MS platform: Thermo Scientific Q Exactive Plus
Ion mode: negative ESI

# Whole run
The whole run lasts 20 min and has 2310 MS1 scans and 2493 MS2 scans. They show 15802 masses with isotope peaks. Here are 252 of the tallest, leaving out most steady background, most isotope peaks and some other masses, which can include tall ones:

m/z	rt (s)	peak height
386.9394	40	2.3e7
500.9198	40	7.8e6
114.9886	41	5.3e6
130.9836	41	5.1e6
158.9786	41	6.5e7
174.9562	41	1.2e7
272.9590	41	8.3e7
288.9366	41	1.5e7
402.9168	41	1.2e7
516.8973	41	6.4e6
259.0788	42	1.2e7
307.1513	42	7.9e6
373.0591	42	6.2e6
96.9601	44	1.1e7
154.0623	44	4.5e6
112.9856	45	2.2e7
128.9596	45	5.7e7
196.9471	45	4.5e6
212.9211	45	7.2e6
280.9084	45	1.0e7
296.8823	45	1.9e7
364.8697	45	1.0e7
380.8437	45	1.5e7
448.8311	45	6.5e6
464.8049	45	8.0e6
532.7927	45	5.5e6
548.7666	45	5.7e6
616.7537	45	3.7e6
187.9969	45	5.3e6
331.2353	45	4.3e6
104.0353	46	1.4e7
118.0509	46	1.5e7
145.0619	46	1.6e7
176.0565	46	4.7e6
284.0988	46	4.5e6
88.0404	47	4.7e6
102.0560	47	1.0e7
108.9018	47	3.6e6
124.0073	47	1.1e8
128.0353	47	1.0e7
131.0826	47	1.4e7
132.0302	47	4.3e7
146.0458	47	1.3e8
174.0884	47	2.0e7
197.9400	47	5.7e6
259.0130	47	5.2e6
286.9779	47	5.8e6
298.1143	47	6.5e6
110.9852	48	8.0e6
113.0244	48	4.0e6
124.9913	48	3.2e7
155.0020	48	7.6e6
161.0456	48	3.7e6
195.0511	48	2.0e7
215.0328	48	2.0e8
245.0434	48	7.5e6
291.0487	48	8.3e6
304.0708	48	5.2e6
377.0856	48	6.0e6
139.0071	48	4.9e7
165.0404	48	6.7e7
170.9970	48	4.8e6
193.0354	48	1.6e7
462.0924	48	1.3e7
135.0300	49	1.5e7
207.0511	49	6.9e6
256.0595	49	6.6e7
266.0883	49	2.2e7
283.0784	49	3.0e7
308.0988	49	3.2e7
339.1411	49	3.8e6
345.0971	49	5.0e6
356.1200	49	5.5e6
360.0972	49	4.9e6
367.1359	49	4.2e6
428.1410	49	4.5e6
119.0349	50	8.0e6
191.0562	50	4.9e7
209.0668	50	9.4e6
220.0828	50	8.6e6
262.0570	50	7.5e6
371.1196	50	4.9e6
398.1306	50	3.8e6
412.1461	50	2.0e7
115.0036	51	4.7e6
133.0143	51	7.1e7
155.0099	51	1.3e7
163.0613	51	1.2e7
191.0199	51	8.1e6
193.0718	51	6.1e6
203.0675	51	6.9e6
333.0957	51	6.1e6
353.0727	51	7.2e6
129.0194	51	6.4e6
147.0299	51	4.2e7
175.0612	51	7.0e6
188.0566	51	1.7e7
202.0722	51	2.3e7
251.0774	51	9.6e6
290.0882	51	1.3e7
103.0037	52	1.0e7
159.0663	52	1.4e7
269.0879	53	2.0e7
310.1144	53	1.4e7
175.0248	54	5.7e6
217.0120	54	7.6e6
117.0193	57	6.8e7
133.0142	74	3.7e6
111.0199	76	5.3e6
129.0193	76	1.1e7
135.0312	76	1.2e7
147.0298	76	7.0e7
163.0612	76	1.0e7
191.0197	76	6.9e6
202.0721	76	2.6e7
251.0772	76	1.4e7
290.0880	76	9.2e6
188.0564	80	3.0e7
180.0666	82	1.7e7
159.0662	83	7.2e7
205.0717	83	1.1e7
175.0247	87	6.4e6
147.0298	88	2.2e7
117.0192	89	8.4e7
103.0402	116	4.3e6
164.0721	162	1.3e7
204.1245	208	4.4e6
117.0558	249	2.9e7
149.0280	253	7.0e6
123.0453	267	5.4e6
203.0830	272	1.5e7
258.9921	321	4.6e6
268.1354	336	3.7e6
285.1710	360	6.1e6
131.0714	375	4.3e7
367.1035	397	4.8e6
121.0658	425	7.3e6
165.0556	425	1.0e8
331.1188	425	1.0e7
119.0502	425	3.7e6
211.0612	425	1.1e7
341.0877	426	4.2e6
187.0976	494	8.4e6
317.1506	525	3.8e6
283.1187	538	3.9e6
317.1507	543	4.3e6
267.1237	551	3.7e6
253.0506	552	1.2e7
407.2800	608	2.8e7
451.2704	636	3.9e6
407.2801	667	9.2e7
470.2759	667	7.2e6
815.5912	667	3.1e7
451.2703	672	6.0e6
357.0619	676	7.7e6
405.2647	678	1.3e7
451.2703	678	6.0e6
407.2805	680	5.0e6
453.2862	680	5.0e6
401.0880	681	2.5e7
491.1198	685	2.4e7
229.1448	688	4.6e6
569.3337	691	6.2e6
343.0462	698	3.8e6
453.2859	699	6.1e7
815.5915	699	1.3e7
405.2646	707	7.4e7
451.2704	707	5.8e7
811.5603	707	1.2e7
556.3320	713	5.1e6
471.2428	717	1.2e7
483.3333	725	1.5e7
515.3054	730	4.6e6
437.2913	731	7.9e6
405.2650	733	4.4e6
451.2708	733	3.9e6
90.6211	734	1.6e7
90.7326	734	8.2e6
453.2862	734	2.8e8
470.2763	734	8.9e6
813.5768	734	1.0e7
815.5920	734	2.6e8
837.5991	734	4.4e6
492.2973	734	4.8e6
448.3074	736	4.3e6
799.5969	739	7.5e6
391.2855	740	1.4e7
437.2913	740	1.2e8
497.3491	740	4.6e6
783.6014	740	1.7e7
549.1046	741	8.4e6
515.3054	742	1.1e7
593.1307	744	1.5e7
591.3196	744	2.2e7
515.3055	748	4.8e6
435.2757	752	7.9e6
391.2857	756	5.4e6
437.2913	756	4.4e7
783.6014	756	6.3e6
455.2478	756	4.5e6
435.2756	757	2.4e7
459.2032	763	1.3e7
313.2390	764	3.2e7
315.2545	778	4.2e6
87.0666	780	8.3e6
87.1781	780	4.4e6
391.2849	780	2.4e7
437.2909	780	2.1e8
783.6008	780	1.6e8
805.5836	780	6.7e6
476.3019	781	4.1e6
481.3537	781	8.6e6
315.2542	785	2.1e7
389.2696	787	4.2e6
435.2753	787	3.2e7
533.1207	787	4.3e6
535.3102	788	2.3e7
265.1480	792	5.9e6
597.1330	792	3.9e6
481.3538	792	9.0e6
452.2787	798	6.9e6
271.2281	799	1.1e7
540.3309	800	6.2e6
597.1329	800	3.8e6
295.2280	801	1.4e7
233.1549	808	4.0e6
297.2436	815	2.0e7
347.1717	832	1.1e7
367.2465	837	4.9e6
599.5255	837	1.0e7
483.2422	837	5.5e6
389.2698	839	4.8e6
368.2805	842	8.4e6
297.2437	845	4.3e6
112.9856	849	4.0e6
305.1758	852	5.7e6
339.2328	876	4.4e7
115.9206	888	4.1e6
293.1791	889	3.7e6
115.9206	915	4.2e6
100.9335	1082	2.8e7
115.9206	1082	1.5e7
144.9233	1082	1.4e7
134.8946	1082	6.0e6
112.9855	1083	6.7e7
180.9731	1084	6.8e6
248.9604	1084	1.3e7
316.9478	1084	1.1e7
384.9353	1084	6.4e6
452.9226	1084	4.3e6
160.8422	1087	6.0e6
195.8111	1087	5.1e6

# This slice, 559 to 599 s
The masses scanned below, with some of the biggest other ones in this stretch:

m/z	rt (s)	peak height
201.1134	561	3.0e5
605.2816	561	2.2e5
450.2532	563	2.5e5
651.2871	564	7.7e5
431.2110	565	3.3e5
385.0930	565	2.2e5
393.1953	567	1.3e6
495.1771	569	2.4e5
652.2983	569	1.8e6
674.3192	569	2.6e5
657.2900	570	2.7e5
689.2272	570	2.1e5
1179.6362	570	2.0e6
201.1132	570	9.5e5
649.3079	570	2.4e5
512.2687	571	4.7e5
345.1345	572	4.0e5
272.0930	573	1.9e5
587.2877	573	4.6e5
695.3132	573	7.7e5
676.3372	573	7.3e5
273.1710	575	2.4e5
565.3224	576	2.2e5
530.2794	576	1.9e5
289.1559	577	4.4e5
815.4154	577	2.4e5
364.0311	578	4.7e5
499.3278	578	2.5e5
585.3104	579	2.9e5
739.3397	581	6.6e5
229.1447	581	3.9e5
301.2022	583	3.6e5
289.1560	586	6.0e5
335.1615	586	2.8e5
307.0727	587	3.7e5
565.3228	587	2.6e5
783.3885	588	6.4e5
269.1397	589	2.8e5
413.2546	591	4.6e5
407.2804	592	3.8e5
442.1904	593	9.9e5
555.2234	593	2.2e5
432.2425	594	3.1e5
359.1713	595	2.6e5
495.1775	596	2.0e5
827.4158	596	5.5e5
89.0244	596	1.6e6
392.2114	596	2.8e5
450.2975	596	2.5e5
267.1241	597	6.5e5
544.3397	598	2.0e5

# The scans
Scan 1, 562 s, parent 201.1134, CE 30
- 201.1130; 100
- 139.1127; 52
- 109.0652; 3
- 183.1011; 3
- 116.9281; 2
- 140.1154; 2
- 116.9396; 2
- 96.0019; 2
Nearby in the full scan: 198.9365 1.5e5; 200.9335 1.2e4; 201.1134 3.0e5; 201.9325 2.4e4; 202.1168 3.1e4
Ion formula C10H17O4-; adduct and structure open. Estimated probability 1.00.
Fragment ions:
201.1130: precursor
139.1127: C9H15O- loss of CH2O3
109.0652: C7H9O- loss of C3H8O3

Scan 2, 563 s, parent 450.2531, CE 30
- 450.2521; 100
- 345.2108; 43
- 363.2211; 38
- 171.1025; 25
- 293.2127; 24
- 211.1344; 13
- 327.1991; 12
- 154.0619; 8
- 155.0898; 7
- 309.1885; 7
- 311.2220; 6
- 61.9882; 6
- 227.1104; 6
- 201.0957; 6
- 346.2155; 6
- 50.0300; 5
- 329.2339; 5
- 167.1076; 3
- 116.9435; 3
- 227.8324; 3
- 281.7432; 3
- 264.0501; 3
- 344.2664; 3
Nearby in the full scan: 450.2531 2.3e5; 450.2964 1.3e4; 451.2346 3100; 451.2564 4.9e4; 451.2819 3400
Ranked ion formulas (unconfirmed): C21H40NO7S- 0.57. Assuming C21H40NO7S-: assigned product ions: 363.2211 C18H35O5S-, 345.2108 C18H33O4S-, 329.2339 C18H33O5-, 327.1991 C18H31O3S-, 311.2220 C18H31O4-, 309.1885 C18H29O2S-, 293.2127 C18H29O3-, 227.1104 C12H19O2S-, 211.1344 C12H19O3-, 201.0957 C10H17O2S-, 171.1025 C9H15O3-, 167.1076 C10H15O2-, 155.0898 C9H15S-.

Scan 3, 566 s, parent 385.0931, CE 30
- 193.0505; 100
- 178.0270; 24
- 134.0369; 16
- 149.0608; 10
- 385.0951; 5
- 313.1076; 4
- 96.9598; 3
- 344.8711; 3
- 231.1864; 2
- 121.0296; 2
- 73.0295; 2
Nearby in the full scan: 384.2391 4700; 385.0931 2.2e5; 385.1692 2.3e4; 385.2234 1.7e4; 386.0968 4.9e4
Likely formula C20H18O8 ([M-H]-, ion C20H17O8-). Estimated probability 0.97.
Candidates for C20H18O8 [M-H]-, with the chance of each:
COc1cc(C=C(Oc2ccc(C=CC(=O)O)cc2OC)C(=O)O)ccc1O 0.19
COc1ccc(C=C(Oc2ccc(C=CC(=O)O)cc2OC)C(=O)O)cc1O 0.05
not listed 0.76
Fragment ions:
385.0951: precursor
313.1076: C18H17O5- loss of C2O3
193.0505: C10H9O4- loss of C10H8O4
178.0270: C9H6O4-•
149.0608: C9H9O2-
134.0369: C8H6O2-•

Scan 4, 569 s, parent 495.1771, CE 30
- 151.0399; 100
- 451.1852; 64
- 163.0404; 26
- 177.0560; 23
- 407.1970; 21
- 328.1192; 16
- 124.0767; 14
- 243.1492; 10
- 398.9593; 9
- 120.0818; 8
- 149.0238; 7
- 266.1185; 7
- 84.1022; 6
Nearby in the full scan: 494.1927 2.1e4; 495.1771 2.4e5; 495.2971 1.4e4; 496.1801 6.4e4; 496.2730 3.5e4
Ranked ion formulas (unconfirmed): C18H31N4O10S- 0.18.

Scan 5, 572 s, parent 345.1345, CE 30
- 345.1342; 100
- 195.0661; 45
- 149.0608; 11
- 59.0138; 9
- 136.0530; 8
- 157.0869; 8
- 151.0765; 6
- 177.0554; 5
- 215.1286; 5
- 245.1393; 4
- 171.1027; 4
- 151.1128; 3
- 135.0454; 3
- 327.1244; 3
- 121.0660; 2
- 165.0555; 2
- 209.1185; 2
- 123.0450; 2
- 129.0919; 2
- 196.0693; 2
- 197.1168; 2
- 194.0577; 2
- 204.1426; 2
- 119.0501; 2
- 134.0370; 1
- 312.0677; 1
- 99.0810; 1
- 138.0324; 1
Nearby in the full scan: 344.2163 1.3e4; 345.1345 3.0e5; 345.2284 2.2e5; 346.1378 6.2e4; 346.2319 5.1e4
Ion formula C19H21O6-; adduct and structure open. Estimated probability 0.95.
Fragment ions:
345.1342: precursor
327.1244: C19H19O5- loss of H2O
209.1185: C12H17O3- loss of C7H4O3
195.0661: C10H11O4- loss of C9H10O2
177.0554: C10H9O3- loss of C9H12O3
171.1027: C9H15O3- loss of C10H6O3
165.0555: C9H9O3- loss of C10H12O3
157.0869: C8H13O3- loss of C11H8O3
151.1128: C10H15O- loss of C9H6O5
151.0765: C9H11O2- loss of C10H10O4
149.0608: C9H9O2- loss of C10H12O4
136.0530: C8H8O2-•
135.0454: C8H7O2-
123.0450: C7H7O2-
121.0660: C8H9O-
59.0138: C2H3O2-

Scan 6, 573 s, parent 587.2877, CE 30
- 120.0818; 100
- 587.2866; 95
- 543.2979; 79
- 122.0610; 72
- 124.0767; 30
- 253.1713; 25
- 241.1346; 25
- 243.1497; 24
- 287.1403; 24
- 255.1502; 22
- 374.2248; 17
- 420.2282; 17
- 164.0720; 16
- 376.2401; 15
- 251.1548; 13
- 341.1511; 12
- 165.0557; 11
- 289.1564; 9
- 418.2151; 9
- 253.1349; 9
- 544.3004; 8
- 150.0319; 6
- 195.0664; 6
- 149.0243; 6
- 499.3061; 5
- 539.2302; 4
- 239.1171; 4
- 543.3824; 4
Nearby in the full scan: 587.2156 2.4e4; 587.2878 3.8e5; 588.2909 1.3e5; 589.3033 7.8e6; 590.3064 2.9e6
Likely formula C33H40N4O6 ([M-H]-, ion C33H39N4O6-). Estimated probability 0.98.
Fragment ions:
587.2866: precursor
543.2979: C32H39N4O4- loss of CO2
539.2302: C31H31N4O5-
499.3061: C31H39N4O2- loss of C2O4
420.2282: C25H30N3O3- loss of C8H9NO3
376.2401: C24H30N3O-
341.1511: C19H21N2O4-
289.1564: C16H21N2O3-
287.1403: C16H19N2O3-
255.1502: C16H19N2O-
253.1713: C17H21N2-
253.1349: C16H17N2O-
251.1548: C17H19N2-
243.1497: C15H19N2O-
241.1346: C15H17N2O-
195.0664: C10H11O4-
165.0557: C9H9O3-
164.0720: C9H10NO2-
149.0243: C8H5O3-
124.0767: C7H10NO-
122.0610: C7H8NO-
120.0818: C8H10N-

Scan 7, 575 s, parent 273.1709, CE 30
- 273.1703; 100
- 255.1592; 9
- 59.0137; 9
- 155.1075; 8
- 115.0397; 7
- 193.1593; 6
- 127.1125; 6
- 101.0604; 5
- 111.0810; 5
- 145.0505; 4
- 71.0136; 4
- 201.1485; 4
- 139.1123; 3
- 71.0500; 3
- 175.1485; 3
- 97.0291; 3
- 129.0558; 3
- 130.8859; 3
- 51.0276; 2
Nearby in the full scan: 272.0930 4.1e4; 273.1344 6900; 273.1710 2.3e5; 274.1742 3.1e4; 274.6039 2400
Likely formula C14H26O5 ([M-H]-, ion C14H25O5-). Estimated probability 0.97.
Fragment ions:
273.1703: precursor
255.1592: C14H23O4- loss of H2O
193.1593: C13H21O- loss of CH4O4
175.1485: C13H19-
155.1075: C9H15O2- loss of C5H10O3
145.0505: C6H9O4- loss of C8H16O
139.1123: C9H15O- loss of C5H10O4
129.0558: C6H9O3- loss of C8H16O2
127.1125: C8H15O- loss of C6H10O4
115.0397: C5H7O3- loss of C9H18O2
111.0810: C7H11O- loss of C7H14O4
101.0604: C5H9O2- loss of C9H16O3
97.0291: C5H5O2- loss of C9H20O3
71.0500: C4H7O-
71.0136: C3H3O2-
59.0137: C2H3O2-

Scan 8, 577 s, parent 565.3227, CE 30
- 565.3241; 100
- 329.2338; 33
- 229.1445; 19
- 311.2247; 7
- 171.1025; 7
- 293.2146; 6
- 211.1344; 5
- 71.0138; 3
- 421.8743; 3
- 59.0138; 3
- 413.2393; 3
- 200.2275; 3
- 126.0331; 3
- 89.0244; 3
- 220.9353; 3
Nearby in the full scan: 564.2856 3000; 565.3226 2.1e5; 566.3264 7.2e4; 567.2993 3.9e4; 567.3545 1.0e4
Likely formula C27H50O12 ([M-H]-, ion C27H49O12-). Estimated probability 0.93.
Fragment ions:
565.3241: precursor
413.2393: C18H37O10- loss of C9H12O2
329.2338: C18H33O5-
229.1445: C12H21O4-
211.1344: C12H19O3-
171.1025: C9H15O3-
89.0244: C3H5O3-
71.0138: C3H3O2-
59.0138: C2H3O2-

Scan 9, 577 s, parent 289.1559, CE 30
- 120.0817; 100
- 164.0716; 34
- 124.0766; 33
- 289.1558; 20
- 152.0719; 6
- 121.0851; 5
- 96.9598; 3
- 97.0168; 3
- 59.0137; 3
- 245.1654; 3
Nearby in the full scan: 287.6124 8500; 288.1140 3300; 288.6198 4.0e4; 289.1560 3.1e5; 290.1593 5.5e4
Tentative composition C16H21N2O3-. Estimated probability 0.70.
Fragment ions:
289.1558: precursor
164.0716: C9H10NO2- loss of C7H11NO
152.0719: C8H10NO2- loss of C8H11NO
124.0766: C7H10NO- loss of C9H11NO2
120.0817: C8H10N- loss of C8H11NO3

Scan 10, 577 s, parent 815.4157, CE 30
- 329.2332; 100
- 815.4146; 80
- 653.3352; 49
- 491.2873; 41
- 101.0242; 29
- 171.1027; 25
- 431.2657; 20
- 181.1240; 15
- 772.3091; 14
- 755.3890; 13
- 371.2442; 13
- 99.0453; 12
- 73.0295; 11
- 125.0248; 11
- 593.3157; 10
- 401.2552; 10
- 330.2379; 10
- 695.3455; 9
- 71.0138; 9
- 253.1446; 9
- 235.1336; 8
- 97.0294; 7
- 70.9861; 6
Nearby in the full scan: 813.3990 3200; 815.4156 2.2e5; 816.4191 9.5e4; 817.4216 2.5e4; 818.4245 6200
No annotation.

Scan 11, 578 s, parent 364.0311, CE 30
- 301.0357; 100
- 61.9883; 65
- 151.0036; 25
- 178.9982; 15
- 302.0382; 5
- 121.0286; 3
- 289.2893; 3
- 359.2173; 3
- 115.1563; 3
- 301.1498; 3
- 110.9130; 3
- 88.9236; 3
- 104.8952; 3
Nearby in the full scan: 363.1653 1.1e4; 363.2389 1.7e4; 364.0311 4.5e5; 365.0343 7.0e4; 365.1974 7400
Formula only (level 4): ion C15H10NO10-; adduct uncertain.

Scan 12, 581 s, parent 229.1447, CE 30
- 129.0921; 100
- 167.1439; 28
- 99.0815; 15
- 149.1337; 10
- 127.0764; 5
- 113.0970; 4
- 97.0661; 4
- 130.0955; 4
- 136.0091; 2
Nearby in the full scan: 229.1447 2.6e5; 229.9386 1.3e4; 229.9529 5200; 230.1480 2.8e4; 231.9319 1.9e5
Ion formula C12H21O4-; adduct and structure open. Estimated probability 1.00.
Fragment ions:
167.1439: C11H19O- loss of CH2O3
149.1337: C11H17- loss of CH4O4
129.0921: C7H13O2- loss of C5H8O2
127.0764: C7H11O2- loss of C5H10O2
113.0970: C7H13O- loss of C5H8O3
99.0815: C6H11O- loss of C6H10O3
97.0661: C6H9O- loss of C6H12O3

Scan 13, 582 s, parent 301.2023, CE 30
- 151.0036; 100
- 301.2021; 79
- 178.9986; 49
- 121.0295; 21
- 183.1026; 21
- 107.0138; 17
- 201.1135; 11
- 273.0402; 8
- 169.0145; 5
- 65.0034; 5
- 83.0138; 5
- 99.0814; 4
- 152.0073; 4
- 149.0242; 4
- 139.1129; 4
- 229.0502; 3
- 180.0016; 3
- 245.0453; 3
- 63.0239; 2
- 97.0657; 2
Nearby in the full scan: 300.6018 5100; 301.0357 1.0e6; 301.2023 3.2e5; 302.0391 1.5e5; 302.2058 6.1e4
Tentative composition C16H29O5-. The spectrum may be mixed.

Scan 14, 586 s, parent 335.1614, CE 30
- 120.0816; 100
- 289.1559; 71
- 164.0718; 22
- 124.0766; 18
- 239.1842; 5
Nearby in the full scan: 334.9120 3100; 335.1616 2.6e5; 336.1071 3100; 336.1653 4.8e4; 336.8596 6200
Ion formula C17H23N2O5-; adduct and structure open. Estimated probability 1.00.
Fragment ions:
289.1559: C16H21N2O3- loss of CH2O2
164.0718: C9H10NO2- loss of C8H13NO3
124.0766: C7H10NO-
120.0816: C8H10N-

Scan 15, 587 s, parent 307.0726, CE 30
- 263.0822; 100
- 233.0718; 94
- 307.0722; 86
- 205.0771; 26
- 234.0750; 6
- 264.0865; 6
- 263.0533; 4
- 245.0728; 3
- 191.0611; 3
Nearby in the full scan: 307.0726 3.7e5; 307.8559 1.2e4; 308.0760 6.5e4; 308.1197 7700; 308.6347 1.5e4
Likely Flazin, O=C(O)c1cc2c([nH]c3ccccc32)c(-c2ccc(CO)o2)n1 (C17H12N2O4, [M-H]-). Estimated probability 0.74.
Candidates for C17H12N2O4 [M-H]-, with the chance of each:
Flazin, O=C(O)c1cc2c([nH]c3ccccc32)c(-c2ccc(CO)o2)n1 0.74
not listed 0.26
Fragment ions:
307.0722: precursor
263.0822: C16H11N2O2- loss of CO2
233.0718: C15H9N2O- loss of C2H2O3
205.0771: C14H9N2- loss of C3H2O4

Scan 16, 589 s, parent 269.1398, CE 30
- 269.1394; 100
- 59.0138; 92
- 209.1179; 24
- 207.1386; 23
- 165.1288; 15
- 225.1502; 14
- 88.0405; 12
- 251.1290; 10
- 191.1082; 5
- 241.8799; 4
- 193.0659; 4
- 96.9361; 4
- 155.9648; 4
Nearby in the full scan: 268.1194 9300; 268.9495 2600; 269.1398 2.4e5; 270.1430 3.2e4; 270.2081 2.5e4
Ion formula C14H21O5-; adduct and structure open. Estimated probability 1.00.
Fragment ions:
269.1394: precursor
251.1290: C14H19O4- loss of H2O
225.1502: C13H21O3- loss of CO2
209.1179: C12H17O3- loss of C2H4O2
207.1386: C13H19O2- loss of CH2O3
191.1082: C12H15O2- loss of C2H6O3
165.1288: C11H17O- loss of C3H4O4
59.0138: C2H3O2-

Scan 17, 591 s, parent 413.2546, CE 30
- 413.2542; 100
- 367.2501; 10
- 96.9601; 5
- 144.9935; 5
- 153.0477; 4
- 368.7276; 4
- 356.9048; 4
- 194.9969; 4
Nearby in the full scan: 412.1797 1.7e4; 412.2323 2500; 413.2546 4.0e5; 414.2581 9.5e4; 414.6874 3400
Ion formula C22H37O7-; adduct and structure open.

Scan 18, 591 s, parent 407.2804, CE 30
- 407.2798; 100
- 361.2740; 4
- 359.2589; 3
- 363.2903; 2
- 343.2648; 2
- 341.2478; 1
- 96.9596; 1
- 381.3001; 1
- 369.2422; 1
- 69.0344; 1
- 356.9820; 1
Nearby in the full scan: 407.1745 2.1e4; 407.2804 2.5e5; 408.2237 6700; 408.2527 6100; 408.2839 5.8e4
Ion formula C24H39O5-; adduct and structure open. Estimated probability 1.00.
Fragment ions:
407.2798: precursor
363.2903: C23H39O3- loss of CO2
361.2740: C23H37O3- loss of CH2O2
359.2589: C23H35O3- loss of CH4O2
343.2648: C23H35O2- loss of CH2O2 + H2O
341.2478: C23H33O2-
69.0344: C4H5O-

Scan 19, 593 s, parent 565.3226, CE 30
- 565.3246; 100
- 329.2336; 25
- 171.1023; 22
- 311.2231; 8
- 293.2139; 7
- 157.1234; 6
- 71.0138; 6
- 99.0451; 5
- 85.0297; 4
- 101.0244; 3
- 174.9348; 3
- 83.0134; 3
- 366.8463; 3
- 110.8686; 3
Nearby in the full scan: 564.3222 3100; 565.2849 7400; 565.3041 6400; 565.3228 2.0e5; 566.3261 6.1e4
Ion formula C27H49O12-; adduct and structure open. A better scan would help confirm this. Estimated probability 0.96.
Fragment ions:
565.3246: precursor
329.2336: C18H33O5-
311.2231: C18H31O4-
171.1023: C9H15O3-
157.1234: C9H17O2-
101.0244: C4H5O3-
99.0451: C5H7O2-
85.0297: C4H5O2-
83.0134: C4H3O2-
71.0138: C3H3O2-

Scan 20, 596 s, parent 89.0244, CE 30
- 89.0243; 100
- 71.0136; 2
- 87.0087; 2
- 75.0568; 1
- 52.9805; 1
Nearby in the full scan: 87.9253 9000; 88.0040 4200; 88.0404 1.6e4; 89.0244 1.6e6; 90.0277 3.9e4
Tentatively Dihydroxyacetone, O=C(CO)CO or a related isomer (C3H6O3, [M-H]-).

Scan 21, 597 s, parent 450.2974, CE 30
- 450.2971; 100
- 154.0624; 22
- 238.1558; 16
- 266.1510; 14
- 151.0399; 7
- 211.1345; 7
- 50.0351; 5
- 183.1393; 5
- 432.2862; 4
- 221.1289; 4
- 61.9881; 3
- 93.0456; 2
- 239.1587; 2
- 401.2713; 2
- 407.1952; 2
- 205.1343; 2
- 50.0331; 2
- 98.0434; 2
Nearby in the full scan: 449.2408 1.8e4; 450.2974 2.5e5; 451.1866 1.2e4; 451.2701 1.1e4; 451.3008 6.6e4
Ion formula C24H40N3O5-; adduct and structure open. Estimated probability 0.98.
Fragment ions:
450.2971: precursor
432.2862: C24H38N3O4- loss of H2O
266.1510: C13H20N3O3- loss of C11H20O2
238.1558: C12H20N3O2-
221.1289: C12H17N2O2-
211.1345: C12H19O3-
205.1343: C12H17N2O-
183.1393: C11H19O2-
154.0624: C6H8N3O2-
151.0399: C8H7O3-
93.0456: C5H5N2-

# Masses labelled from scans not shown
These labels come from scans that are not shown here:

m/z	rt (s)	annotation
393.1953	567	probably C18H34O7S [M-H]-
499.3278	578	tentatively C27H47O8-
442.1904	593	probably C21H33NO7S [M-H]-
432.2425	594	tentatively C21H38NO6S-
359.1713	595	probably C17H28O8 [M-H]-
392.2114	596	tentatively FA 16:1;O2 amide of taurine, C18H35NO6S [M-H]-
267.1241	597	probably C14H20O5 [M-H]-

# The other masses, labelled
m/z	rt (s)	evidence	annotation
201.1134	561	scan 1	C10H17O4-
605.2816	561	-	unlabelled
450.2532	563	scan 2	unlabelled
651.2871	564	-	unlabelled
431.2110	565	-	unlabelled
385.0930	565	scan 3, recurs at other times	probably C20H18O8 [M-H]- (perhaps background, or a peak's tail)
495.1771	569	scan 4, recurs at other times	unlabelled (perhaps background, or a peak's tail)
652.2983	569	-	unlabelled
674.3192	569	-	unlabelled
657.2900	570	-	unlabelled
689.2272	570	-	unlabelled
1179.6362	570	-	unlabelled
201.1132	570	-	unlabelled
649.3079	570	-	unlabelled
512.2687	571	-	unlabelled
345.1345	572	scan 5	C19H21O6-
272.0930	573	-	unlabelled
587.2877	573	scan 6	probably C33H40N4O6 [M-H]-
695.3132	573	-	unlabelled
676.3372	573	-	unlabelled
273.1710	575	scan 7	probably C14H26O5 [M-H]-
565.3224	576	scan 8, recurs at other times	probably C27H50O12 [M-H]- (perhaps background, or a peak's tail)
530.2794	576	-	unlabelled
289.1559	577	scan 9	tentatively C16H21N2O3-
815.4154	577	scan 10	unlabelled
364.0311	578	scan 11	C15H10NO10-
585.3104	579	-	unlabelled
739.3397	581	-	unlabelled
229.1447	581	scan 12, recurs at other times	C12H21O4- (perhaps background, or a peak's tail)
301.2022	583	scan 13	tentatively C16H29O5- (the spectrum may be mixed)
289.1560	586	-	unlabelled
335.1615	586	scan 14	C17H23N2O5-
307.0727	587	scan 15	likely Flazin, C17H12N2O4 [M-H]-
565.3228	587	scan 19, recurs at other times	probably C27H49O12- (perhaps background, or a peak's tail)
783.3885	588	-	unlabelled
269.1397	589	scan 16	C14H21O5-
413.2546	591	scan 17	probably C22H37O7-
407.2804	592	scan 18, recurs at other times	C24H39O5- (perhaps background, or a peak's tail)
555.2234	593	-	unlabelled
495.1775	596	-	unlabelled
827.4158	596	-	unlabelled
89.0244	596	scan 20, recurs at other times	tentatively Dihydroxyacetone or an isomer, C3H6O3 [M-H]- (perhaps background, or a peak's tail)
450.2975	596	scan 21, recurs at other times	C24H40N3O5- (perhaps background, or a peak's tail)
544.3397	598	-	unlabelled